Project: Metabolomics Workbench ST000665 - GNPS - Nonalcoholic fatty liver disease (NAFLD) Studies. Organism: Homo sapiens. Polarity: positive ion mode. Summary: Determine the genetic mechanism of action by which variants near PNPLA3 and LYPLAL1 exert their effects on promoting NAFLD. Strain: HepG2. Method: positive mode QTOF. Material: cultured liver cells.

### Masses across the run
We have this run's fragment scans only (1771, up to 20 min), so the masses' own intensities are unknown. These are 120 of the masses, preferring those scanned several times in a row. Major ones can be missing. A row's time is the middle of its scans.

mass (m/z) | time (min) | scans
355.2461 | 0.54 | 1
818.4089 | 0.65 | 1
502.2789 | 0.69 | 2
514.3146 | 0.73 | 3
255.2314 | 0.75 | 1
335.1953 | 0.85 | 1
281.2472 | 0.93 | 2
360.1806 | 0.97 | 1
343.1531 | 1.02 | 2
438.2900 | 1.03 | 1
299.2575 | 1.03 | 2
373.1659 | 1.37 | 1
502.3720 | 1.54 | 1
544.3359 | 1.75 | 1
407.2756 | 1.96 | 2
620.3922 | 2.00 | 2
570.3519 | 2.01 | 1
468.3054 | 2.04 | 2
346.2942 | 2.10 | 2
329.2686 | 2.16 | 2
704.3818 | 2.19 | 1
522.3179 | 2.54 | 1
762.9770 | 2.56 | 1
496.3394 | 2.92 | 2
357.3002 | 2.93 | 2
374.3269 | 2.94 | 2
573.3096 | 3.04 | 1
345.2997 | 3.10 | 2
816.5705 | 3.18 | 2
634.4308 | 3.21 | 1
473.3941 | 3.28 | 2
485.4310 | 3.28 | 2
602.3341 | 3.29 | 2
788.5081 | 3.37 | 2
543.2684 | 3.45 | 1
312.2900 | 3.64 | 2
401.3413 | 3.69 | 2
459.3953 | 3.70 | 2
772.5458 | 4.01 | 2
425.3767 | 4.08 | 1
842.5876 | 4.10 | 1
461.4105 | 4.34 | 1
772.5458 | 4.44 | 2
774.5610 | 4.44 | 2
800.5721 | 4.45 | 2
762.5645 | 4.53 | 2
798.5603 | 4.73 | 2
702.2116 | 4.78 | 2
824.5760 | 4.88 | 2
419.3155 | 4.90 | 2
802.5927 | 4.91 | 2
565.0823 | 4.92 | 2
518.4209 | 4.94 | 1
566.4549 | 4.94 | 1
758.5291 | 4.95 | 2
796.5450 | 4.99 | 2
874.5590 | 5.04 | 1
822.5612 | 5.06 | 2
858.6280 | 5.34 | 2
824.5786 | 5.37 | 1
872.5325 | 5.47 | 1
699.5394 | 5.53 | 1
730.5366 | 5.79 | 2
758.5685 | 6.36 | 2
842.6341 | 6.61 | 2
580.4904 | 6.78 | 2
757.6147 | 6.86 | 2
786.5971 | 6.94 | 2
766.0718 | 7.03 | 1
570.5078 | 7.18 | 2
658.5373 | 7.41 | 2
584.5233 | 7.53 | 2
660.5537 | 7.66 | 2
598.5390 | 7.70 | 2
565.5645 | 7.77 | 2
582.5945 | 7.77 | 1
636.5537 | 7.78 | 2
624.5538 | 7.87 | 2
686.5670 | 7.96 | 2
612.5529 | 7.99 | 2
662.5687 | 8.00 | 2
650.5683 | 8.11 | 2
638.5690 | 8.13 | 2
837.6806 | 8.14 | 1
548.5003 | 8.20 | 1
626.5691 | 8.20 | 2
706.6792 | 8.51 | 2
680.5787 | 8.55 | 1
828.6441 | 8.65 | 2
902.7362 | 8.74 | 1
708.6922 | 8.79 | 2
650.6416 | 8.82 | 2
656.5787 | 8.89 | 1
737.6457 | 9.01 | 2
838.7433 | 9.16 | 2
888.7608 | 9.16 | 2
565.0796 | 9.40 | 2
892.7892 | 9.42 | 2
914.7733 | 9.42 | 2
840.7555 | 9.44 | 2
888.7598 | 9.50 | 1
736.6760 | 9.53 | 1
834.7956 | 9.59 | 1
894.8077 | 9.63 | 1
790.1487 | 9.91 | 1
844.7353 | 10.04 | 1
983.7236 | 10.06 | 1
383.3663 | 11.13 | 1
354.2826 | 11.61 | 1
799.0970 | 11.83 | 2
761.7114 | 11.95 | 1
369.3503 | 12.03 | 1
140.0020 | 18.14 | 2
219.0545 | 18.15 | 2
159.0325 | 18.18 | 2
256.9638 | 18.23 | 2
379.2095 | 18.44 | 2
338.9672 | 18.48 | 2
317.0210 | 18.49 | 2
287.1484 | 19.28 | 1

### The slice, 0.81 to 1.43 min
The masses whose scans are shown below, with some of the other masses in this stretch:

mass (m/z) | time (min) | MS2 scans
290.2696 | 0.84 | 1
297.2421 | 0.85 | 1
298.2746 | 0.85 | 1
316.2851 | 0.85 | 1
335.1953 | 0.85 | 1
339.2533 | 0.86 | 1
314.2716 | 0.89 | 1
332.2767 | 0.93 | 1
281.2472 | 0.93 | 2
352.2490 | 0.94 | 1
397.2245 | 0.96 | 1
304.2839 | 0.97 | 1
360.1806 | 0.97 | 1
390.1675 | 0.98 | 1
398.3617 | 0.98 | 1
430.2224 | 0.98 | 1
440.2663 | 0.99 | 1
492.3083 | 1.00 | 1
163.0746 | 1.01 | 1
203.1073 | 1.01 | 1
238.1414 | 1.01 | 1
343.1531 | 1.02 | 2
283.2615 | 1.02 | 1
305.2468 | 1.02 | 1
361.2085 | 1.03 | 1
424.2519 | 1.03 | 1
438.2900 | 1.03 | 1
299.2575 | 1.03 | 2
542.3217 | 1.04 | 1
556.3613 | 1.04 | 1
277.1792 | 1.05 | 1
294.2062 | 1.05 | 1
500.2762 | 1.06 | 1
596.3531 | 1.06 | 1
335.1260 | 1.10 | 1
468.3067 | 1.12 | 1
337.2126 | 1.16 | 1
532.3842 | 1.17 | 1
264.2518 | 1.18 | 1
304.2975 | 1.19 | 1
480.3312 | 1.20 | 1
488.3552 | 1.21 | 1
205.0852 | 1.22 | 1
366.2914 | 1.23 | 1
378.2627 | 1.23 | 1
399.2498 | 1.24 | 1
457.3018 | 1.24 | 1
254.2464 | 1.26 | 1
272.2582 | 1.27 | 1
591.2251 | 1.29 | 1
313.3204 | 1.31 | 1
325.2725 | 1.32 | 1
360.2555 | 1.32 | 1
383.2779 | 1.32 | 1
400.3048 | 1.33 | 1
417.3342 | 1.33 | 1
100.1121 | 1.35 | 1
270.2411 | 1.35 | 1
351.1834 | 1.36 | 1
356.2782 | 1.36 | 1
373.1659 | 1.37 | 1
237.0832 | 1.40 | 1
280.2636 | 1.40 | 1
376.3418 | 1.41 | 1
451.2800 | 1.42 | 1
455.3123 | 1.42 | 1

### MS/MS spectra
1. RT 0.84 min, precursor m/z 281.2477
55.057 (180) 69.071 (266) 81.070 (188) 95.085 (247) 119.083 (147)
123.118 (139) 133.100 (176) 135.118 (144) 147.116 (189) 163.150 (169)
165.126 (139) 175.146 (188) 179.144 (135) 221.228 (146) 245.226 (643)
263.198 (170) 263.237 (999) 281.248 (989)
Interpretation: Composition C18H33O2+; not identified further.
Fragment ions:
- m/z 69.071 C5H9+
- m/z 81.070 C6H9+
- m/z 95.085 C7H11+ loss of C11H22O2
- m/z 123.118 C9H15+ loss of C9H18O2
- m/z 133.100 C10H13+
- m/z 135.118 C10H15+ loss of C8H18O2
- m/z 147.116 C11H15+
- m/z 165.126 C11H17O+ loss of C7H16O
- m/z 179.144 C12H19O+ loss of C6H14O
- m/z 221.228 C16H29+ loss of C2H4O2
- m/z 245.226 C18H29+ loss of 2 H2O
- m/z 263.237 C18H31O+ loss of H2O
- m/z 281.248 C18H33O2+ precursor

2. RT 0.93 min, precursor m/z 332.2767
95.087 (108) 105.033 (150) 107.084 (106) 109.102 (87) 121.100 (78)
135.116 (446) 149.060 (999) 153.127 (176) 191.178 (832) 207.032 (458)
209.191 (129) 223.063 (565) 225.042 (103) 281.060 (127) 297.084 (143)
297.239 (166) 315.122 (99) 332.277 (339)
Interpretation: Tentative composition C18H38NO4+. Another ion of the same compound would help confirm this.

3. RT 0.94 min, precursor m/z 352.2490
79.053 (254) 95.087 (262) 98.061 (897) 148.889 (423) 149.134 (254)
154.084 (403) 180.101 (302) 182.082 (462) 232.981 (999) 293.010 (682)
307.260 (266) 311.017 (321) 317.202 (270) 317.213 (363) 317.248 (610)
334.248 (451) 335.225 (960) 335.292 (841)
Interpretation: Neutral losses: NH3 to 335.225, H2O + NH3 to 317.213. Small ions: 98.061 C5H8NO+.

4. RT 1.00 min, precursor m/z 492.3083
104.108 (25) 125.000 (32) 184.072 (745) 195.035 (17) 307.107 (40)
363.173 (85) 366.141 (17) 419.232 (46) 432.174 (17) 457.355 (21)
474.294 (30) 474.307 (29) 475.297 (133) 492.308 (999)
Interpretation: Level 3: LPC 16:2 | C24H46NO7P | [M+H]+.
Fragment ions:
- m/z 125.000 C2H6O4P+
- m/z 184.072 C5H15NO4P+
- m/z 492.308 C24H47NO7P+ precursor

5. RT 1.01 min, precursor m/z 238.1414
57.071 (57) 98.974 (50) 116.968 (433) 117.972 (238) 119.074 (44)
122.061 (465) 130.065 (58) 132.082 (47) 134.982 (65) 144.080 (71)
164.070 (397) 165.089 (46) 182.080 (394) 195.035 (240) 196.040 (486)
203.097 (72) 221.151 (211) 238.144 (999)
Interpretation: Neutral losses: C4H8 to 182.080. Small ions: 57.071 C4H9+.

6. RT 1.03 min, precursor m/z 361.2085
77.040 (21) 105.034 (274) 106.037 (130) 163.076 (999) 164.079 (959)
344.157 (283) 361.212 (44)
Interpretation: Candidate ion formulas, none certain: C20H29N2O4+ 0.12.

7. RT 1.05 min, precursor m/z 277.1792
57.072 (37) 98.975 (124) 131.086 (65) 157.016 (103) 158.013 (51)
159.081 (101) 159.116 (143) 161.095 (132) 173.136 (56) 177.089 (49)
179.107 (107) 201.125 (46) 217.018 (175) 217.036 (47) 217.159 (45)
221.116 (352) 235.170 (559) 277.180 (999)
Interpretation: Ion C17H25O3+, likely [M+H]+ of C17H24O3; structure open.
Fragment ions:
- m/z 131.086 C10H11+ loss of C7H14O3
- m/z 159.081 C11H11O+ loss of C6H14O2
- m/z 159.116 C12H15+ loss of C5H10O3
- m/z 179.107 C11H15O2+ loss of C6H10O
- m/z 217.159 C15H21O+ loss of C2H4O2
- m/z 235.170 C15H23O2+ loss of C2H2O
- m/z 277.180 C17H25O3+ precursor

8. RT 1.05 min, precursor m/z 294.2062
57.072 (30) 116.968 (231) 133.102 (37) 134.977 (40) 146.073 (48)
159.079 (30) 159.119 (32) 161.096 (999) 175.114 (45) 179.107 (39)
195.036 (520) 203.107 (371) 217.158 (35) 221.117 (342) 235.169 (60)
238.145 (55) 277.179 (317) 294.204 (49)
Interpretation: Appears at about the same time as scan 7, and together they fit one molecule, C17H24O3, as [M+H]+ there and [M+NH4]+ here. The ion is then C17H28NO3+.
Fragment ions:
- m/z 161.096 C11H13O+ loss of C6H15NO2
- m/z 221.117 C13H17O3+ loss of C4H11N
- m/z 235.169 C15H23O2+ loss of C2H5NO
- m/z 238.145 C13H20NO3+ loss of C4H8
- m/z 277.179 C17H25O3+ loss of NH3
- m/z 294.204 C17H28NO3+ precursor

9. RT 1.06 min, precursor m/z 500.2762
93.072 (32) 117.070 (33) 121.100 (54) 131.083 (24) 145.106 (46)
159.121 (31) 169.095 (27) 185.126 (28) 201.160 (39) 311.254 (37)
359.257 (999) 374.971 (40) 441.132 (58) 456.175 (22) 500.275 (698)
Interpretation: [M+H]+ of LPE 20:5, C25H42NO7P (rule-based lipid annotation).
Fragment ions:
- m/z 121.100 C9H13+
- m/z 359.257 C23H35O3+ loss of C2H8NO4P
- m/z 500.275 C25H43NO7P+ precursor

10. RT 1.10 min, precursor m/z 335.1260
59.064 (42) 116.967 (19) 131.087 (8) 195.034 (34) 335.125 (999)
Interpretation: Composition C19H20NaO4+; not identified further. Another ion of the same compound would help confirm this.

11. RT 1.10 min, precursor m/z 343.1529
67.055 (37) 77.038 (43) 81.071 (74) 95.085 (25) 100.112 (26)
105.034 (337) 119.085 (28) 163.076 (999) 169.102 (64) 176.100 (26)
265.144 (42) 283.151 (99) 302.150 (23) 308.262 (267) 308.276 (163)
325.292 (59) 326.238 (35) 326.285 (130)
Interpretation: [M+H]+ of C20H22O5; best candidate, uncertain: Di(propylene glycol) dibenzoate, CC(COCC(C)OC(=O)c1ccccc1)OC(=O)c1ccccc1.
Possible structures for C20H22O5 [M+H]+ (probability):
- Di(propylene glycol) dibenzoate, CC(COCC(C)OC(=O)c1ccccc1)OC(=O)c1ccccc1, p=51%
- 2-(2-benzoyloxypropoxy)propyl benzoate, CC(COC(=O)c1ccccc1)OCC(C)OC(=O)c1ccccc1, p=8%
- 3-(3-benzoyloxypropoxy)propyl benzoate, O=C(OCCCOCCCOC(=O)c1ccccc1)c1ccccc1, p=7%
- other, p=34%
Fragment ions:
- m/z 77.038 C6H5+
- m/z 81.071 C6H9+
- m/z 105.034 C7H5O+
- m/z 163.076 C10H11O2+ loss of C10H12O3
- m/z 169.102 C13H13+ loss of C7H10O5

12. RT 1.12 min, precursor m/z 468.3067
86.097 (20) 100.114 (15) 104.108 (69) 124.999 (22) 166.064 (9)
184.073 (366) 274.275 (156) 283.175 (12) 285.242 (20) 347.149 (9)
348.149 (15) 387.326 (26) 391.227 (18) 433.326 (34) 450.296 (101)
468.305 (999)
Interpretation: Lipid: LPC 14:0 (C22H46NO7P, [M+H]+).
Fragment ions:
- m/z 86.097 C5H12N+
- m/z 104.108 C5H14NO+
- m/z 124.999 C2H6O4P+
- m/z 184.073 C5H15NO4P+
- m/z 274.275 C16H36NO2+ loss of C6H11O5P
- m/z 285.242 C17H33O3+ loss of C5H14NO4P
- m/z 391.227 C19H36O6P+
- m/z 450.296 C22H45NO6P+ loss of H2O
- m/z 468.305 C22H47NO7P+ precursor

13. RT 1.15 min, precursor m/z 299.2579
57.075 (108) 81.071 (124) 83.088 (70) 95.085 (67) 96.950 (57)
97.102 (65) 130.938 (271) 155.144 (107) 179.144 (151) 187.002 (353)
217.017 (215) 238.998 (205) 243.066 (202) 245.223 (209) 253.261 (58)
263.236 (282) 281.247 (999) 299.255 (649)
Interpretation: Small ions: 97.102 C7H13+, 81.071 C6H9+.

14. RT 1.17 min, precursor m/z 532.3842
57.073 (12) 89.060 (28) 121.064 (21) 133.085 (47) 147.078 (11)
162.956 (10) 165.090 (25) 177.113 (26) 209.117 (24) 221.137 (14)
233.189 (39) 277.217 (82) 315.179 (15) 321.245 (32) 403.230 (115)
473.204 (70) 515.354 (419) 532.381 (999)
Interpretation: Composition C28H54NO8+; not identified further.

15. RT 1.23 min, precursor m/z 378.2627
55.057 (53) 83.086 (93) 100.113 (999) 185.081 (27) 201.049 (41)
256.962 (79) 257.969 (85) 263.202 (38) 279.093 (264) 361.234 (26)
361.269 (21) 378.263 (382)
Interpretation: Ion C22H36NO4+, likely [M+H]+ of C22H35NO4; structure open. Class: Benzene and substituted derivatives.
Fragment ions:
- m/z 83.086 C6H11+
- m/z 100.113 C6H14N+
- m/z 378.263 C22H36NO4+ precursor

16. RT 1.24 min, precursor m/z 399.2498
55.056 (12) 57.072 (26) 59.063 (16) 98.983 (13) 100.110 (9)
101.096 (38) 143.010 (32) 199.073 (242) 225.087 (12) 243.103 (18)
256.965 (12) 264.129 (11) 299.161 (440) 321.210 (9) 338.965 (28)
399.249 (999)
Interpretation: C18H39O7P, seen as [M+H]+. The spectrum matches Tri(butoxyethyl)phosphate, CCCCOCCOP(=O)(OCCOCCCC)OCCOCCCC (MSI level 2). Could also be CCCCOC(C)OP(=O)(OC(C)OCCCC)OC(C)OCCCC.
Fragment ions:
- m/z 98.983 H4O4P+
- m/z 101.096 C6H13O+
- m/z 143.010 C2H8O5P+
- m/z 199.073 C6H16O5P+
- m/z 299.161 C12H28O6P+ loss of C6H12O
- m/z 399.249 C18H40O7P+ precursor

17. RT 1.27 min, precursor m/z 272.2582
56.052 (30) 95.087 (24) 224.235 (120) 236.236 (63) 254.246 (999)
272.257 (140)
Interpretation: Ion C16H34NO2+, likely [M+H]+ of C16H33NO2; structure open.
Fragment ions:
- m/z 236.236 C16H30N+ loss of 2 H2O
- m/z 254.246 C16H32NO+ loss of H2O
- m/z 272.257 C16H34NO2+ precursor

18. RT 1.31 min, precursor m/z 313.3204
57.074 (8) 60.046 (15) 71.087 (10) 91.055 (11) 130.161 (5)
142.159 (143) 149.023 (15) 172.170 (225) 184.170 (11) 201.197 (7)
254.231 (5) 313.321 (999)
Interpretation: Ion C19H41N2O+, likely [M+H]+ of C19H40N2O; structure open. Class: Carboxylic acids and derivatives.
Possible structures for C19H40N2O [M+H]+ (probability):
- CCCCCCCCNCCC(=O)NCCCCCCCC (in silico), p=10%
- other, p=90%
Fragment ions:
- m/z 91.055 C7H7+
- m/z 142.159 C9H20N+ loss of C10H21NO
- m/z 172.170 C10H22NO+ loss of C9H19N
- m/z 184.170 C11H22NO+ loss of C8H19N
- m/z 313.321 C19H41N2O+ precursor

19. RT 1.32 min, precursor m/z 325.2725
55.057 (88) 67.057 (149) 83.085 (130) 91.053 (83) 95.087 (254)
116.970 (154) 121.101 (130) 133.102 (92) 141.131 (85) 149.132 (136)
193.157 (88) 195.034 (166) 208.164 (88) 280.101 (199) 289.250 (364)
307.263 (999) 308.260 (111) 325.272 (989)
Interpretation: Composition C20H37O3+; not identified further.

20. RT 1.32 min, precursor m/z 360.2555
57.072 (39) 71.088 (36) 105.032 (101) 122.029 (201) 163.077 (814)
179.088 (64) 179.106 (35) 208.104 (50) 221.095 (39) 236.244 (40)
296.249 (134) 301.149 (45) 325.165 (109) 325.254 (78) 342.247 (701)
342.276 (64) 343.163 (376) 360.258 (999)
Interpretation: Tentative composition C19H38NO3S+.
Possible structures for C19H37NO3S [M+H]+ (probability):
- N-palmitoyl-cysteine, CCCCCCCCCCCCCCCC(=O)NC(CS)C(=O)O, p=7%
- 2-amino-3-oxo-2-(sulfanylmethyl)octadecanoic acid, CCCCCCCCCCCCCCCC(=O)C(N)(CS)C(=O)O, p=3%
- other, p=90%
Fragment ions:
- m/z 163.077 C10H11O2+
- m/z 179.088 C11H15S+
- m/z 179.106 C11H15O2+
- m/z 342.247 C19H36NO2S+ loss of H2O
- m/z 360.258 C19H38NO3S+ precursor

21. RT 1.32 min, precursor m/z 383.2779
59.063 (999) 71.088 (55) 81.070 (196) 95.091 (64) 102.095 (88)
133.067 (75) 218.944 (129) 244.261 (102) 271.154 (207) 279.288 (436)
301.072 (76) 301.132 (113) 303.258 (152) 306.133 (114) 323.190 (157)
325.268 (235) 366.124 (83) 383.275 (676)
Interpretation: Composition C22H39O5+; not identified further. A better scan would help confirm this.

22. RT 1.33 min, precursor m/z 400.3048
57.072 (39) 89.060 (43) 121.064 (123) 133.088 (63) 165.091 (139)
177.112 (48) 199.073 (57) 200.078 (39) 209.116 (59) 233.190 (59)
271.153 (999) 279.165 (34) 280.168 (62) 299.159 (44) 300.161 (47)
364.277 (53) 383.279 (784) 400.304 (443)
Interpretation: [M+NH4]+ of C22H38O5; best candidate, uncertain: Triton X-45(n=4), CC(C)(C)CC(C)(C)c1ccc(OCCOCCOCCOCCO)cc1. Class: Benzene and substituted derivatives.
Possible structures for C22H38O5 [M+NH4]+ (probability):
- Triton X-45(n=4), CC(C)(C)CC(C)(C)c1ccc(OCCOCCOCCOCCO)cc1, p=68%
- CCCCCC(C)(C)c1ccc(OCCOCCOCCOCCO)cc1, p=3%
- other, p=29%
Fragment ions:
- m/z 121.064 C8H9O+
- m/z 165.091 C10H13O2+
- m/z 209.116 C12H17O3+
- m/z 271.153 C14H23O5+ loss of C8H19N
- m/z 383.279 C22H39O5+ loss of NH3
- m/z 400.304 C22H42NO5+ precursor

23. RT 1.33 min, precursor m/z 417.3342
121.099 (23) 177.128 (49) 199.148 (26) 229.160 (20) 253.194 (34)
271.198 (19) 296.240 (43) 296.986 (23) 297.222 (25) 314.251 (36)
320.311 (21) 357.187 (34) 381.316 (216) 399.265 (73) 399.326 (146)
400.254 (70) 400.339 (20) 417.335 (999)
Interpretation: Composition C27H45O3+; not identified further.
Fragment ions:
- m/z 177.128 C12H17O+
- m/z 199.148 C15H19+
- m/z 229.160 C16H21O+ loss of C11H24O2
- m/z 381.316 C27H41O+ loss of 2 H2O
- m/z 399.326 C27H43O2+ loss of H2O
- m/z 417.335 C27H45O3+ precursor

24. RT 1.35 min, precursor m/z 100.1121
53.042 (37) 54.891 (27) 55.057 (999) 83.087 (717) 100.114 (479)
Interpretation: Composition C6H14N+; not identified further.

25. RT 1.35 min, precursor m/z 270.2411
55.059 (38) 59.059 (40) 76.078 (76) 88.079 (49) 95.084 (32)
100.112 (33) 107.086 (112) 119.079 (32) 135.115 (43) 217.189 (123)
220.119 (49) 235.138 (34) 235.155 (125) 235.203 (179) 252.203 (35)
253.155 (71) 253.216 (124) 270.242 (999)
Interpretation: Composition C16H32NO2+; not identified further.

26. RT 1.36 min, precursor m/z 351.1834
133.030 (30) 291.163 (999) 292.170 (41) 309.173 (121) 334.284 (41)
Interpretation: Reads as metal adduct ion.

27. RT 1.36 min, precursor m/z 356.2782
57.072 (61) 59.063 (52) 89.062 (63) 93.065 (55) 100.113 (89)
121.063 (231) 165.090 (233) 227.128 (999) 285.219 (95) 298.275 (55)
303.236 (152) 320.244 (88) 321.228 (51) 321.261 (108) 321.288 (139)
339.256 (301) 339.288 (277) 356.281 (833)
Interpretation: [M+NH4]+ of C20H34O4; best candidate, uncertain: CC(C)(C)CC(C)(C)c1ccc(OCCOCCOCCO)cc1. A better scan would help confirm this.
Possible structures for C20H34O4 [M+NH4]+ (probability):
- CC(C)(C)CC(C)(C)c1ccc(OCCOCCOCCO)cc1, p=59%
- CCCCCC(C)(C)c1ccc(OCCOCCOCCO)cc1, p=5%
- other, p=36%
Fragment ions:
- m/z 165.090 C10H13O2+
- m/z 227.128 C12H19O4+ loss of C8H19N
- m/z 298.275 C18H36NO2+ loss of C2H2O2
- m/z 339.256 C20H35O4+ loss of NH3
- m/z 356.281 C20H38NO4+ precursor

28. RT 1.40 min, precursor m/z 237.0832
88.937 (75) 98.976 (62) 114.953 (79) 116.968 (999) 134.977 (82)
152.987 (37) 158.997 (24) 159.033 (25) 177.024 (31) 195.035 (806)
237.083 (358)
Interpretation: Reads as inorganic or metal-containing ion.

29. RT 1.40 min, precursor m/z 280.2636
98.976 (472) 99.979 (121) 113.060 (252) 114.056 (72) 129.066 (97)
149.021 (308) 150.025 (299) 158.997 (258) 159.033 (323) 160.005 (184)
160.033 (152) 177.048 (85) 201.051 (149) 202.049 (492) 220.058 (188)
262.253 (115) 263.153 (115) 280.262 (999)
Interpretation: Unknown.

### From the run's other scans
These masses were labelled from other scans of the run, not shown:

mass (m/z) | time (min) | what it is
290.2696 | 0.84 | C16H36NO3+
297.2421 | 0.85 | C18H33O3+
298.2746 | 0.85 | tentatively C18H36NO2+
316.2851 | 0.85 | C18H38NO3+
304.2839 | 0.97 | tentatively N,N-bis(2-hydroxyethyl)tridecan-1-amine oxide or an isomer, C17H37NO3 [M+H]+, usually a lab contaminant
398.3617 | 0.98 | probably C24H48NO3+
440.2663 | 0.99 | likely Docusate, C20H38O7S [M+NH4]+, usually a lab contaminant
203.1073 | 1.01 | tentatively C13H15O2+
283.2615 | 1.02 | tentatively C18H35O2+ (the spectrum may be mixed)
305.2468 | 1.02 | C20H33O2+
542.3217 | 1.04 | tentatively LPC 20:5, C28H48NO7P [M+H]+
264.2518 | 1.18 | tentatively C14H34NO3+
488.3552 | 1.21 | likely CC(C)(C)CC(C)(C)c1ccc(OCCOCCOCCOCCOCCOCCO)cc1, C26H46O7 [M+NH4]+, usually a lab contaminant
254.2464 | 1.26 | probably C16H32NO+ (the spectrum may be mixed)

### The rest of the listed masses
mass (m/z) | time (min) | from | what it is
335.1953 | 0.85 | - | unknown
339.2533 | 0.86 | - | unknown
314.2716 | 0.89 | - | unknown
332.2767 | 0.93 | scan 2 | tentatively C18H38NO4+
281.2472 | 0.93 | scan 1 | C18H33O2+
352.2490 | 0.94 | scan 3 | unknown
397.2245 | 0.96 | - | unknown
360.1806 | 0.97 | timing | probably [M+NH4]+ of the molecule that gives 343.1531 (tentatively Di(propylene glycol) dibenzoate), usually a lab contaminant
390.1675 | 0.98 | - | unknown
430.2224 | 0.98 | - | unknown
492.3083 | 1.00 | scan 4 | LPC 16:2, C24H46NO7P [M+H]+
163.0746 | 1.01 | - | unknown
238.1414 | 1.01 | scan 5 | unknown
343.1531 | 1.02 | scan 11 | tentatively Di(propylene glycol) dibenzoate, C20H22O5 [M+H]+, usually a lab contaminant
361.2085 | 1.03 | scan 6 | unknown
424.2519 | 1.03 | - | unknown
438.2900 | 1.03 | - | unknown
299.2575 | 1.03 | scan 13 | unknown
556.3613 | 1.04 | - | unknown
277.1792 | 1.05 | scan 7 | probably C17H24O3 [M+H]+
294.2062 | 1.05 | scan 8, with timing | probably [M+NH4]+ of the molecule that gives 277.1792 (C17H24O3)
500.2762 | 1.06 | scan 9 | LPE 20:5, C25H42NO7P [M+H]+
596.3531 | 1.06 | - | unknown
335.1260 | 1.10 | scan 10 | probably C19H20NaO4+
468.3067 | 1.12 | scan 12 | LPC 14:0, C22H46NO7P [M+H]+
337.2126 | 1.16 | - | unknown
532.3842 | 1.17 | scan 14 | probably C28H54NO8+, in a PEG-type series, so probably a contaminant
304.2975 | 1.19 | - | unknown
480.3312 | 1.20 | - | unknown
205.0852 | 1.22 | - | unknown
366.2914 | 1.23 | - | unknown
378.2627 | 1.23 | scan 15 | probably C22H35NO4 [M+H]+
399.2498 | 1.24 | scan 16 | putatively Tri(butoxyethyl)phosphate or an isomer, C18H39O7P [M+H]+, usually a lab contaminant
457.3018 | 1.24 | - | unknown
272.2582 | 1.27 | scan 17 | probably C16H33NO2 [M+H]+
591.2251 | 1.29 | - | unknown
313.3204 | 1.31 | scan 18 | probably C19H40N2O [M+H]+
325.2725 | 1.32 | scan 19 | probably C20H37O3+
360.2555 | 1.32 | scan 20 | tentatively C19H38NO3S+
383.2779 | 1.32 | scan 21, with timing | probably [M+H]+ of the molecule that gives 400.3048 (tentatively Triton X-45(n=4)), usually a lab contaminant
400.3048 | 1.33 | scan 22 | tentatively Triton X-45(n=4), C22H38O5 [M+NH4]+, usually a lab contaminant
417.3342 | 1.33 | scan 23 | C27H45O3+
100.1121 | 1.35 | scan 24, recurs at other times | probably C6H14N+ (perhaps background, or a peak's tail)
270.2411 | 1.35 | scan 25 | probably C16H32NO2+
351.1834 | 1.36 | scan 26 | probably a metal adduct ion
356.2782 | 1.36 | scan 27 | tentatively CC(C)(C)CC(C)(C)c1ccc(OCCOCCOCCO)cc1, C20H34O4 [M+NH4]+, usually a lab contaminant
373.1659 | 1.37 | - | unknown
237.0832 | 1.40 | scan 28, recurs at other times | probably an inorganic or metal-containing ion (perhaps background, or a peak's tail)
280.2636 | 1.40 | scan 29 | unknown
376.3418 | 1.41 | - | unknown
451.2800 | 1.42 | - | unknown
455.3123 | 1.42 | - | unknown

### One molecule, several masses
- At 1.02 min, 2 masses probably come from one molecule, tentatively Di(propylene glycol) dibenzoate (C20H22O5), usually a lab contaminant: 343.1531 [M+H]+ and 360.1806 [M+NH4]+.
- At 1.05 min, 2 masses probably come from one molecule, C17H24O3: 277.1792 [M+H]+ and 294.2062 [M+NH4]+.
- At 1.33 min, 2 masses probably come from one molecule, tentatively Triton X-45(n=4) (C22H38O5), usually a lab contaminant: 400.3048 [M+NH4]+ and 383.2779 [M+H]+.